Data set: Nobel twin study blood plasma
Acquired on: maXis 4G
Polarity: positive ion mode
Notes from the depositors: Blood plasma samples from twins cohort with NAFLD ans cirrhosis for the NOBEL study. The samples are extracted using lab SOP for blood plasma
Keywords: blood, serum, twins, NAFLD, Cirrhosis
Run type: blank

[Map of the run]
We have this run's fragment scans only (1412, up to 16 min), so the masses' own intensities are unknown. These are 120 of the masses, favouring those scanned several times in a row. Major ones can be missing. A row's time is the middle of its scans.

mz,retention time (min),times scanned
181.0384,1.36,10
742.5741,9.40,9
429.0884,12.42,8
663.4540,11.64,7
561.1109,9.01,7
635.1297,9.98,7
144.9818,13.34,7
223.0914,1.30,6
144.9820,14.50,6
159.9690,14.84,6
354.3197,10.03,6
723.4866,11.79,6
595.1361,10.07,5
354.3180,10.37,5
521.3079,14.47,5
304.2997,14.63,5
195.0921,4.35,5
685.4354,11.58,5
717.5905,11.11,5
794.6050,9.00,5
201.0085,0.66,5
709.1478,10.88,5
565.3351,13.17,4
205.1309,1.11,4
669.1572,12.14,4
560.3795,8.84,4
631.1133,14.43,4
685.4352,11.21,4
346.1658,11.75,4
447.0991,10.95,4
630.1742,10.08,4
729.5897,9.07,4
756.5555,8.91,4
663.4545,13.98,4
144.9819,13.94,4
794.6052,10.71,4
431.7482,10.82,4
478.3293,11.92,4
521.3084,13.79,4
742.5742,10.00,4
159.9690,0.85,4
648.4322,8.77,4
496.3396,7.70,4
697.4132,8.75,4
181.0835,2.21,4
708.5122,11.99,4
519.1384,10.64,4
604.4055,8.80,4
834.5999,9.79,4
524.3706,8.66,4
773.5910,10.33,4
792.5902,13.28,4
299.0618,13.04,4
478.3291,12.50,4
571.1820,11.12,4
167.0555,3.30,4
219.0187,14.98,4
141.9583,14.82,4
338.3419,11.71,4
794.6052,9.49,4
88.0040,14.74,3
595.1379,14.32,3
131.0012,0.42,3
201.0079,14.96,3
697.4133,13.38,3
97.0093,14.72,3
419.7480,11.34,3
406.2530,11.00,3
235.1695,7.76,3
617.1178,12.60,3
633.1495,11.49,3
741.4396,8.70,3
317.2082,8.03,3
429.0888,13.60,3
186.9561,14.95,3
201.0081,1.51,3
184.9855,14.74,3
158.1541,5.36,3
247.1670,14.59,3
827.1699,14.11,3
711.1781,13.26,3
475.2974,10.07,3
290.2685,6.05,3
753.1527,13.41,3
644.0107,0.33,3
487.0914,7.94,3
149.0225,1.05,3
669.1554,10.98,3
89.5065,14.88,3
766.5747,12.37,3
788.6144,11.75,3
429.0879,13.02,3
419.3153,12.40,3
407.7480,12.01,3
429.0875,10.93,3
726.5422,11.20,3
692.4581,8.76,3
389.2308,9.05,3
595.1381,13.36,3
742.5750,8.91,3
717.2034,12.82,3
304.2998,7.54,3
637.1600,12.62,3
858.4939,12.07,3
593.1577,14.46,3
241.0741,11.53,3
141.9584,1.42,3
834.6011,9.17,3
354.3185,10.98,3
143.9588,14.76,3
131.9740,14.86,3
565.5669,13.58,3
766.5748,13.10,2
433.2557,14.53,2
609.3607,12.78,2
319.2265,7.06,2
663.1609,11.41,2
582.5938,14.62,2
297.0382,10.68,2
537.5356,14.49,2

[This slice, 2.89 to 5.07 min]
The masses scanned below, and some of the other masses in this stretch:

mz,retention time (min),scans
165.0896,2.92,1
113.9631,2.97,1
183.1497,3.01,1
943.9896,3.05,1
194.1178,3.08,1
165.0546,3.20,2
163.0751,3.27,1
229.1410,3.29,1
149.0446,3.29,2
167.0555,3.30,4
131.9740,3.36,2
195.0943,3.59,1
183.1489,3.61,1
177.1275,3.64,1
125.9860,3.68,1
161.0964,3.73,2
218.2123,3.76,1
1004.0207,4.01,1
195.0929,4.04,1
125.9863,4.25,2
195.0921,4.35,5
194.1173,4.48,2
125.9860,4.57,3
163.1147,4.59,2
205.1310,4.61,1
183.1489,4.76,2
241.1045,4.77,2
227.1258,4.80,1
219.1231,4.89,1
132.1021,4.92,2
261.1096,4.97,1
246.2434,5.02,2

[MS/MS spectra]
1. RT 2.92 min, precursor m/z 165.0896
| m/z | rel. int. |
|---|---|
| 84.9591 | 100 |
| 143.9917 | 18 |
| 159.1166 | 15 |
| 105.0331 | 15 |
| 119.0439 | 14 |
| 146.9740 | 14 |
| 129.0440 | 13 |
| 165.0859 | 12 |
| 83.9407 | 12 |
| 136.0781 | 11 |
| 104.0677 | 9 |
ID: Unknown.

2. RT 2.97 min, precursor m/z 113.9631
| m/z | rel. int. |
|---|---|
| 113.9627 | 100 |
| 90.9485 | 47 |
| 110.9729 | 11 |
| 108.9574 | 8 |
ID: Reads as inorganic or metal-containing ion. A better scan would help confirm this. (p = 0.78)

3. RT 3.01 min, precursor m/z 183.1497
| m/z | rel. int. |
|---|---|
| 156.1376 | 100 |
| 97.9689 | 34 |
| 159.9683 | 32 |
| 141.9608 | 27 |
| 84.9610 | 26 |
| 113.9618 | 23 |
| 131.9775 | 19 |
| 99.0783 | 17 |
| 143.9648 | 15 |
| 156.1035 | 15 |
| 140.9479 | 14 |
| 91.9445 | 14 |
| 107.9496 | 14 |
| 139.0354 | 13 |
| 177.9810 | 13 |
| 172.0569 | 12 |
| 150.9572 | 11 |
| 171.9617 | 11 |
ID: Composition C10H19N2O+; not identified further. A better scan would help confirm this. Much of the strong signal is not assigned to this ion.

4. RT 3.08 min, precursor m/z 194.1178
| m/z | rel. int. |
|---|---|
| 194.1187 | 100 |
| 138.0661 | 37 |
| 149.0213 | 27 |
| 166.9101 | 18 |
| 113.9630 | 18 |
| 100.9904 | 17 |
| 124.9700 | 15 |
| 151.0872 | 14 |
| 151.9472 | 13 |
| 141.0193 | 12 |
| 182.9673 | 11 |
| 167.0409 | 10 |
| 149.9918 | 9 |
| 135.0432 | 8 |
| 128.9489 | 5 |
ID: Tentative composition C11H16NO2+.

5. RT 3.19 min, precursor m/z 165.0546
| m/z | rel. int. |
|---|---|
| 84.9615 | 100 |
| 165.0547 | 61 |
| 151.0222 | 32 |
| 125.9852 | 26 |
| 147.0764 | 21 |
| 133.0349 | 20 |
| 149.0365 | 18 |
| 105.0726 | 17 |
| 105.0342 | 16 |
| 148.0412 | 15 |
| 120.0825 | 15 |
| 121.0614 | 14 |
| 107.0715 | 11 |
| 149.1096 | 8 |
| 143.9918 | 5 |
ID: Losses from the precursor: C2H4O2 to 105.0342.

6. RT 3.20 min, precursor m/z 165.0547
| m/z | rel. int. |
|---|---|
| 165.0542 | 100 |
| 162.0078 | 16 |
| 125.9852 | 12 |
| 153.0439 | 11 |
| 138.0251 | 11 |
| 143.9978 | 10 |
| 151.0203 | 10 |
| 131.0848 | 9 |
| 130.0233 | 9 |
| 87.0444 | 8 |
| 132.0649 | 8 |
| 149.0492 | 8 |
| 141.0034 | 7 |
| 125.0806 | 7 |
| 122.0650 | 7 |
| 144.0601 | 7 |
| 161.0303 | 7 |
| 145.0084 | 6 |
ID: Not annotated.

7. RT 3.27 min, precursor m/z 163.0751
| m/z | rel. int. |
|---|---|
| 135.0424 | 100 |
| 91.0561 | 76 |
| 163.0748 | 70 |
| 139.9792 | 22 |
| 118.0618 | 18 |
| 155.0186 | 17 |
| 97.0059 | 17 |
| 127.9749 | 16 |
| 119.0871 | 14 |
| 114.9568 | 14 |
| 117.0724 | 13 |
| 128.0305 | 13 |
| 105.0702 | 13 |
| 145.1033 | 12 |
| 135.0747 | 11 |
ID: Tentative composition C10H11O2+. Another ion of the same compound would help confirm this. Much of the strong signal is not assigned to this ion.

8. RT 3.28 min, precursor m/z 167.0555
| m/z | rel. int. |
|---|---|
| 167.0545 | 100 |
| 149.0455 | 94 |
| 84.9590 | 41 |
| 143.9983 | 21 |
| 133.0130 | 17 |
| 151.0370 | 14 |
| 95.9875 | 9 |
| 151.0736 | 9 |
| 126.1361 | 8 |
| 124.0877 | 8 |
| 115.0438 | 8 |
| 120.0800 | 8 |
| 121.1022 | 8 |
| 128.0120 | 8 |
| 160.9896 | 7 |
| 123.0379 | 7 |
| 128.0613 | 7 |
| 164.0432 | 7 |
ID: Tentative composition C5H11O6+. May be an in-source fragment.

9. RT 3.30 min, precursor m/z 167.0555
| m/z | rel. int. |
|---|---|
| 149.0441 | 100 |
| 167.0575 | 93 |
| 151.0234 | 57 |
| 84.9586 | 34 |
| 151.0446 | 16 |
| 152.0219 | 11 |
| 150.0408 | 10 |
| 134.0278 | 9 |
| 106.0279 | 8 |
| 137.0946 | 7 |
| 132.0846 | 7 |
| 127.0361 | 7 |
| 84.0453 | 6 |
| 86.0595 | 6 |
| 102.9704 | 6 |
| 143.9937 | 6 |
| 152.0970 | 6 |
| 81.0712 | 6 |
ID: Losses from the precursor: H2O to 149.0441.

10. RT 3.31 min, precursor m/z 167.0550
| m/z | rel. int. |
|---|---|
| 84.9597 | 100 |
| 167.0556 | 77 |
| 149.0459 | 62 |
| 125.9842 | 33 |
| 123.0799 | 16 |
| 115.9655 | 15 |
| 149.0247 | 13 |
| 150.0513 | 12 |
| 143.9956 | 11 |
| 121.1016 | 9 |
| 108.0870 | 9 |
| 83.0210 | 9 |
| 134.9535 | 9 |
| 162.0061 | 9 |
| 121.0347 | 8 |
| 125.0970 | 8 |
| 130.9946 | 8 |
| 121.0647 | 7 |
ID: Tentative composition C5H11O6+. Much of the strong signal is not assigned to this ion.

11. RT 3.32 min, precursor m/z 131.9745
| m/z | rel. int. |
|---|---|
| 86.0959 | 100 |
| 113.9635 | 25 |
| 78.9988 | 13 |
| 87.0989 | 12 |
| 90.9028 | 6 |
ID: Losses from the precursor: H2O to 113.9635.

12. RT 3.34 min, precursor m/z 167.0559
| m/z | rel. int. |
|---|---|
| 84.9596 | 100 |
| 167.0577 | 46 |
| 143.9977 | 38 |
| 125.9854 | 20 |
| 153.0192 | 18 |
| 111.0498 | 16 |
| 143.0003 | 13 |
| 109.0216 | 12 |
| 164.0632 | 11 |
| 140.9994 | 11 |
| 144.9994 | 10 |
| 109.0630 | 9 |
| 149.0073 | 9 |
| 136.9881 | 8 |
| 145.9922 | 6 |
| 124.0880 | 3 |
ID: Tentative composition C5H11O6+. Another ion of the same compound would help confirm this. Much of the strong signal is not assigned to this ion.

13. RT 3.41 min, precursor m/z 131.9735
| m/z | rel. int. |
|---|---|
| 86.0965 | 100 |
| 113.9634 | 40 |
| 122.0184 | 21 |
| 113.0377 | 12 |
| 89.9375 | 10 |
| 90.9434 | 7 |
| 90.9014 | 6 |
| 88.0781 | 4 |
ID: Losses from the precursor: H2O to 113.9634.

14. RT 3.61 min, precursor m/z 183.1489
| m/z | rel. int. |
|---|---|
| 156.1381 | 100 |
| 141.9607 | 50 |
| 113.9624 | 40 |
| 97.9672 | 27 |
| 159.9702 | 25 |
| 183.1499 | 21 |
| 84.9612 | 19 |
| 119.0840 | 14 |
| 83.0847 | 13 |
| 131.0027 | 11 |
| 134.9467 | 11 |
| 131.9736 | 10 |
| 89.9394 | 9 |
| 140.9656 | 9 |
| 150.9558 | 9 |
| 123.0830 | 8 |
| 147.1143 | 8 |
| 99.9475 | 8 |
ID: Likely formula C10H18N2O ([M+H]+, ion C10H19N2O+). Much of the strong signal is not assigned to this ion.

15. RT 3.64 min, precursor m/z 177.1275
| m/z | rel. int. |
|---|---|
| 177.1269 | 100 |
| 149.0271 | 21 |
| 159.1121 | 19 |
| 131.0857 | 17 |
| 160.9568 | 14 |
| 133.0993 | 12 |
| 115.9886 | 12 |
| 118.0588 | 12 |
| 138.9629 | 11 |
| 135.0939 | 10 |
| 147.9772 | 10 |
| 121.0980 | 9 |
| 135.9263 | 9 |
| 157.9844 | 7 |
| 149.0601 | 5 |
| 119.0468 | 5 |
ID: Tentative composition C12H17O+.

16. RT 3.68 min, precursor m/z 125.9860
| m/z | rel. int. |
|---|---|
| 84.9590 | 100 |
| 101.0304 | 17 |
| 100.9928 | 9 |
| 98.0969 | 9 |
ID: Reads as inorganic or metal-containing ion. A better scan would help confirm this. (p = 0.60)

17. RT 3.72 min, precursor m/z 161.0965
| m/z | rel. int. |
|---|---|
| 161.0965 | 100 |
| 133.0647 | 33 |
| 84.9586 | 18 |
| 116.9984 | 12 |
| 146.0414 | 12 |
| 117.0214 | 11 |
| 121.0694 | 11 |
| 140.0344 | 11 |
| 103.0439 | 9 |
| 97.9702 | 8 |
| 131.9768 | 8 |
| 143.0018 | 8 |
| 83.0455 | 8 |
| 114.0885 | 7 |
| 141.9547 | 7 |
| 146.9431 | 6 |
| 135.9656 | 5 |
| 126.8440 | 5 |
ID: Losses from the precursor: C2H4 to 133.0647.

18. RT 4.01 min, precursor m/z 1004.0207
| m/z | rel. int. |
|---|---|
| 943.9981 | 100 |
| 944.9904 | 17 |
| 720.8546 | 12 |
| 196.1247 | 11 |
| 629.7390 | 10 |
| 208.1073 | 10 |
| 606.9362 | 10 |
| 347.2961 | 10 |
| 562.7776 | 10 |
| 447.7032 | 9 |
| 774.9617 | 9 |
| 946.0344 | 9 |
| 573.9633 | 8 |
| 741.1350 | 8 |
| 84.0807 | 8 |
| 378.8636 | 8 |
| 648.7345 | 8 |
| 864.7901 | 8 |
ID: Losses from the precursor: C2H4O2 to 943.9981.

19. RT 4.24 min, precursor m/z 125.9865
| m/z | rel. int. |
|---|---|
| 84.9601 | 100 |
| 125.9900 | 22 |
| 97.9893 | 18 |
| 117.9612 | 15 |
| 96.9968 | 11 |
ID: Reads as inorganic or metal-containing ion. (p = 0.65)

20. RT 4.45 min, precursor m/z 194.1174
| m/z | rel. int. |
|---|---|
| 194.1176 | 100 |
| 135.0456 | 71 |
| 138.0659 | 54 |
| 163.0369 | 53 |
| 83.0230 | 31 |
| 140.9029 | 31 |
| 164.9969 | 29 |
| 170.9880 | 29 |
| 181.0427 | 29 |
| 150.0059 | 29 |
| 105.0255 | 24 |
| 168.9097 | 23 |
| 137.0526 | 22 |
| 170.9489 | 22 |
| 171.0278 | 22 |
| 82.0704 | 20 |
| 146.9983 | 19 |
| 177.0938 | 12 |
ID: Tentative composition C11H16NO2+. A better scan would help confirm this. Much of the strong signal is not assigned to this ion.

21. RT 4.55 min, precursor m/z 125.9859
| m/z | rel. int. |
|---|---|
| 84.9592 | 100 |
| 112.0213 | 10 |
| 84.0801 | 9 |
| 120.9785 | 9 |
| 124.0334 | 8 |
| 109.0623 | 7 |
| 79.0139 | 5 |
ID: Likely calcium adduct ion: CaC3H4NO2+. A better scan would help confirm this. (p = 0.82)

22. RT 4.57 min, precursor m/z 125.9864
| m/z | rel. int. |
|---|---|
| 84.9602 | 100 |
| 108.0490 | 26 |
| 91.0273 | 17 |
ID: Likely calcium adduct ion: CaC3H4NO2+. A better scan would help confirm this. (p = 0.84)

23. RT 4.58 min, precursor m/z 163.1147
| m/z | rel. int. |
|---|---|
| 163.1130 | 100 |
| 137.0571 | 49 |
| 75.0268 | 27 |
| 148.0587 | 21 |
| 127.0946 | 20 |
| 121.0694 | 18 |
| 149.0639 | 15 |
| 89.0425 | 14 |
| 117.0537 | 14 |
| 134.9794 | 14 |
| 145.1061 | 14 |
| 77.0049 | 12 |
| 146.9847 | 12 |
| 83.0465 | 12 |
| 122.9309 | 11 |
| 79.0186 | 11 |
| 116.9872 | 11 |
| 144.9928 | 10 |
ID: Losses from the precursor: 2 H2O to 127.0946.

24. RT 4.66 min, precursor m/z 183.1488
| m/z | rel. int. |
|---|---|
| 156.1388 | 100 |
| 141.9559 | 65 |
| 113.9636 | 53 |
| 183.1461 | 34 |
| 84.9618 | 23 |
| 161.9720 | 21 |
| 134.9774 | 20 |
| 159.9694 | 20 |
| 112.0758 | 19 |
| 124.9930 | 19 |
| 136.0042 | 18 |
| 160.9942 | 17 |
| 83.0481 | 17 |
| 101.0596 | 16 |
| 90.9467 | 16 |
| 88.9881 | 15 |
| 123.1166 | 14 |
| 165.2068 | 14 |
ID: Composition C10H19N2O+; not identified further. A better scan would help confirm this. Much of the strong signal is not assigned to this ion.

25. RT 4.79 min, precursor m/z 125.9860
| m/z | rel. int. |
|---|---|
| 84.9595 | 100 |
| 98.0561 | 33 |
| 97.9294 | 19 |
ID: Reads as inorganic or metal-containing ion. A better scan would help confirm this. (p = 0.74)

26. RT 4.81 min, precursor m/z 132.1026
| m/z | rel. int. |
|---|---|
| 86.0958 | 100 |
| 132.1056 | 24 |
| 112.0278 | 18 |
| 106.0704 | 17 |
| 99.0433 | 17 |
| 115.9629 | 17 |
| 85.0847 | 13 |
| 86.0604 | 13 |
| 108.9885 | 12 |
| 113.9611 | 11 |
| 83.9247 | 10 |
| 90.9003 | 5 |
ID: Tentative composition C6H14NO2+. (p = 0.58). Likely class: Carboxylic acids and derivatives.
Possible structures for C6H13NO2 [M+H]+ (probability):
Isoleucine, CCC(C)C(N)C(=O)O (12%)
something else (88%)
Fragment ions:
m/z 86.0604 C4H8NO+
m/z 86.0958 C5H12N+

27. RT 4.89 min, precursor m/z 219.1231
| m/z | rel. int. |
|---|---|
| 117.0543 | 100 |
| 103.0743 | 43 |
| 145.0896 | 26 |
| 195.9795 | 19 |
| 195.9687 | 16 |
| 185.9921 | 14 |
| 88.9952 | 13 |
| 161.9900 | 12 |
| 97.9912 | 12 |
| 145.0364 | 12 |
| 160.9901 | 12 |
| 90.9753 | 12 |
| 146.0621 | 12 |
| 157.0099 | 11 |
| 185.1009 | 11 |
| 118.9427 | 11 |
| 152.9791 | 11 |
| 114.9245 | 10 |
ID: Tentative composition C10H19O5+. The call may need more than this one scan. Much of the strong signal is not assigned to this ion.

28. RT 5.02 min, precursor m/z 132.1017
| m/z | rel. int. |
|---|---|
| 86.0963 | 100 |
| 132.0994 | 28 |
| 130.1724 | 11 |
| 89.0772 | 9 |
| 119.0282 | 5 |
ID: Likely formula C6H13NO2 ([M+H]+, ion C6H14NO2+). (p = 0.94). Likely class: Carboxylic acids and derivatives.
Possible structures for C6H13NO2 [M+H]+ (probability):
Isoleucine, CCC(C)C(N)C(=O)O (26%)
Leucine, CC(C)CC(N)C(=O)O (5%)
something else (69%)
Fragment ions:
m/z 86.0963 C5H12N+

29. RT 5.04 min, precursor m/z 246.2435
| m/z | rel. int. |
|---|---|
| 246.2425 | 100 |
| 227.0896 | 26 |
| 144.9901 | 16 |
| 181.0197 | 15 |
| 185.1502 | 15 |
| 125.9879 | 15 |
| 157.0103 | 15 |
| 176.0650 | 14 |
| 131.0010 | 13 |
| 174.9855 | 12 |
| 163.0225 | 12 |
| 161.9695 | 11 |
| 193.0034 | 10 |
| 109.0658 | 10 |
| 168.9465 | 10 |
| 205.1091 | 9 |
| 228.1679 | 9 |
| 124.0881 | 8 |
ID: Tentative composition C14H32NO2+. A better scan would help confirm this. Much of the strong signal is not assigned to this ion.

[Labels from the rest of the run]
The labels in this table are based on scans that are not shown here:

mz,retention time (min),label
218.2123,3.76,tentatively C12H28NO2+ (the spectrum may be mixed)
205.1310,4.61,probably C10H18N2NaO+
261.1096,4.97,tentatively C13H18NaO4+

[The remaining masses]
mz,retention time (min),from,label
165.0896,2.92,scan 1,not assigned
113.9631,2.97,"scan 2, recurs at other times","probably an inorganic or metal-containing ion (perhaps background, or a peak's tail)"
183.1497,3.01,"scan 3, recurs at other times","probably C10H19N2O+ (the spectrum may be mixed) (perhaps background, or a peak's tail)"
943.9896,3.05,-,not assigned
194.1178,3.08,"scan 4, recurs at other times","tentatively C11H16NO2+ (perhaps background, or a peak's tail)"
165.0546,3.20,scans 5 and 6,not assigned
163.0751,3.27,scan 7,tentatively C10H11O2+ (the spectrum may be mixed)
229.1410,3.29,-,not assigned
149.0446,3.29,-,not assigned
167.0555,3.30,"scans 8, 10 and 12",tentatively C5H11O6+
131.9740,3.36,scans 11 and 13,not assigned
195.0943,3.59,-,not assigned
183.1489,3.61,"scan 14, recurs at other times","probably C10H18N2O [M+H]+ (the spectrum may be mixed) (perhaps background, or a peak's tail)"
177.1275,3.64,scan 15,tentatively C12H17O+
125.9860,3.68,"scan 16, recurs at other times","probably an inorganic or metal-containing ion (perhaps background, or a peak's tail)"
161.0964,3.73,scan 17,not assigned
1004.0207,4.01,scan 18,not assigned
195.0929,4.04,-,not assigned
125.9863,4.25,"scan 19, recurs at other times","probably an inorganic or metal-containing ion (perhaps background, or a peak's tail)"
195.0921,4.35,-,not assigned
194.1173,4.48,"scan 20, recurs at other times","tentatively C11H16NO2+ (the spectrum may be mixed) (perhaps background, or a peak's tail)"
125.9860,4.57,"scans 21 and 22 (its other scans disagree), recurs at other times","probably a calcium adduct ion (perhaps background, or a peak's tail)"
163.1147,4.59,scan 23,not assigned
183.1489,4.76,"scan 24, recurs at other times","probably C10H19N2O+ (the spectrum may be mixed) (perhaps background, or a peak's tail)"
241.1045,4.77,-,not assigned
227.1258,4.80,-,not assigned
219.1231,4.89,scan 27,tentatively C10H19O5+ (the spectrum may be mixed)
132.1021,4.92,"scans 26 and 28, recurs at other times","probably C6H13NO2 [M+H]+ (perhaps background, or a peak's tail)"
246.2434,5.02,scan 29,tentatively C14H32NO2+ (the spectrum may be mixed)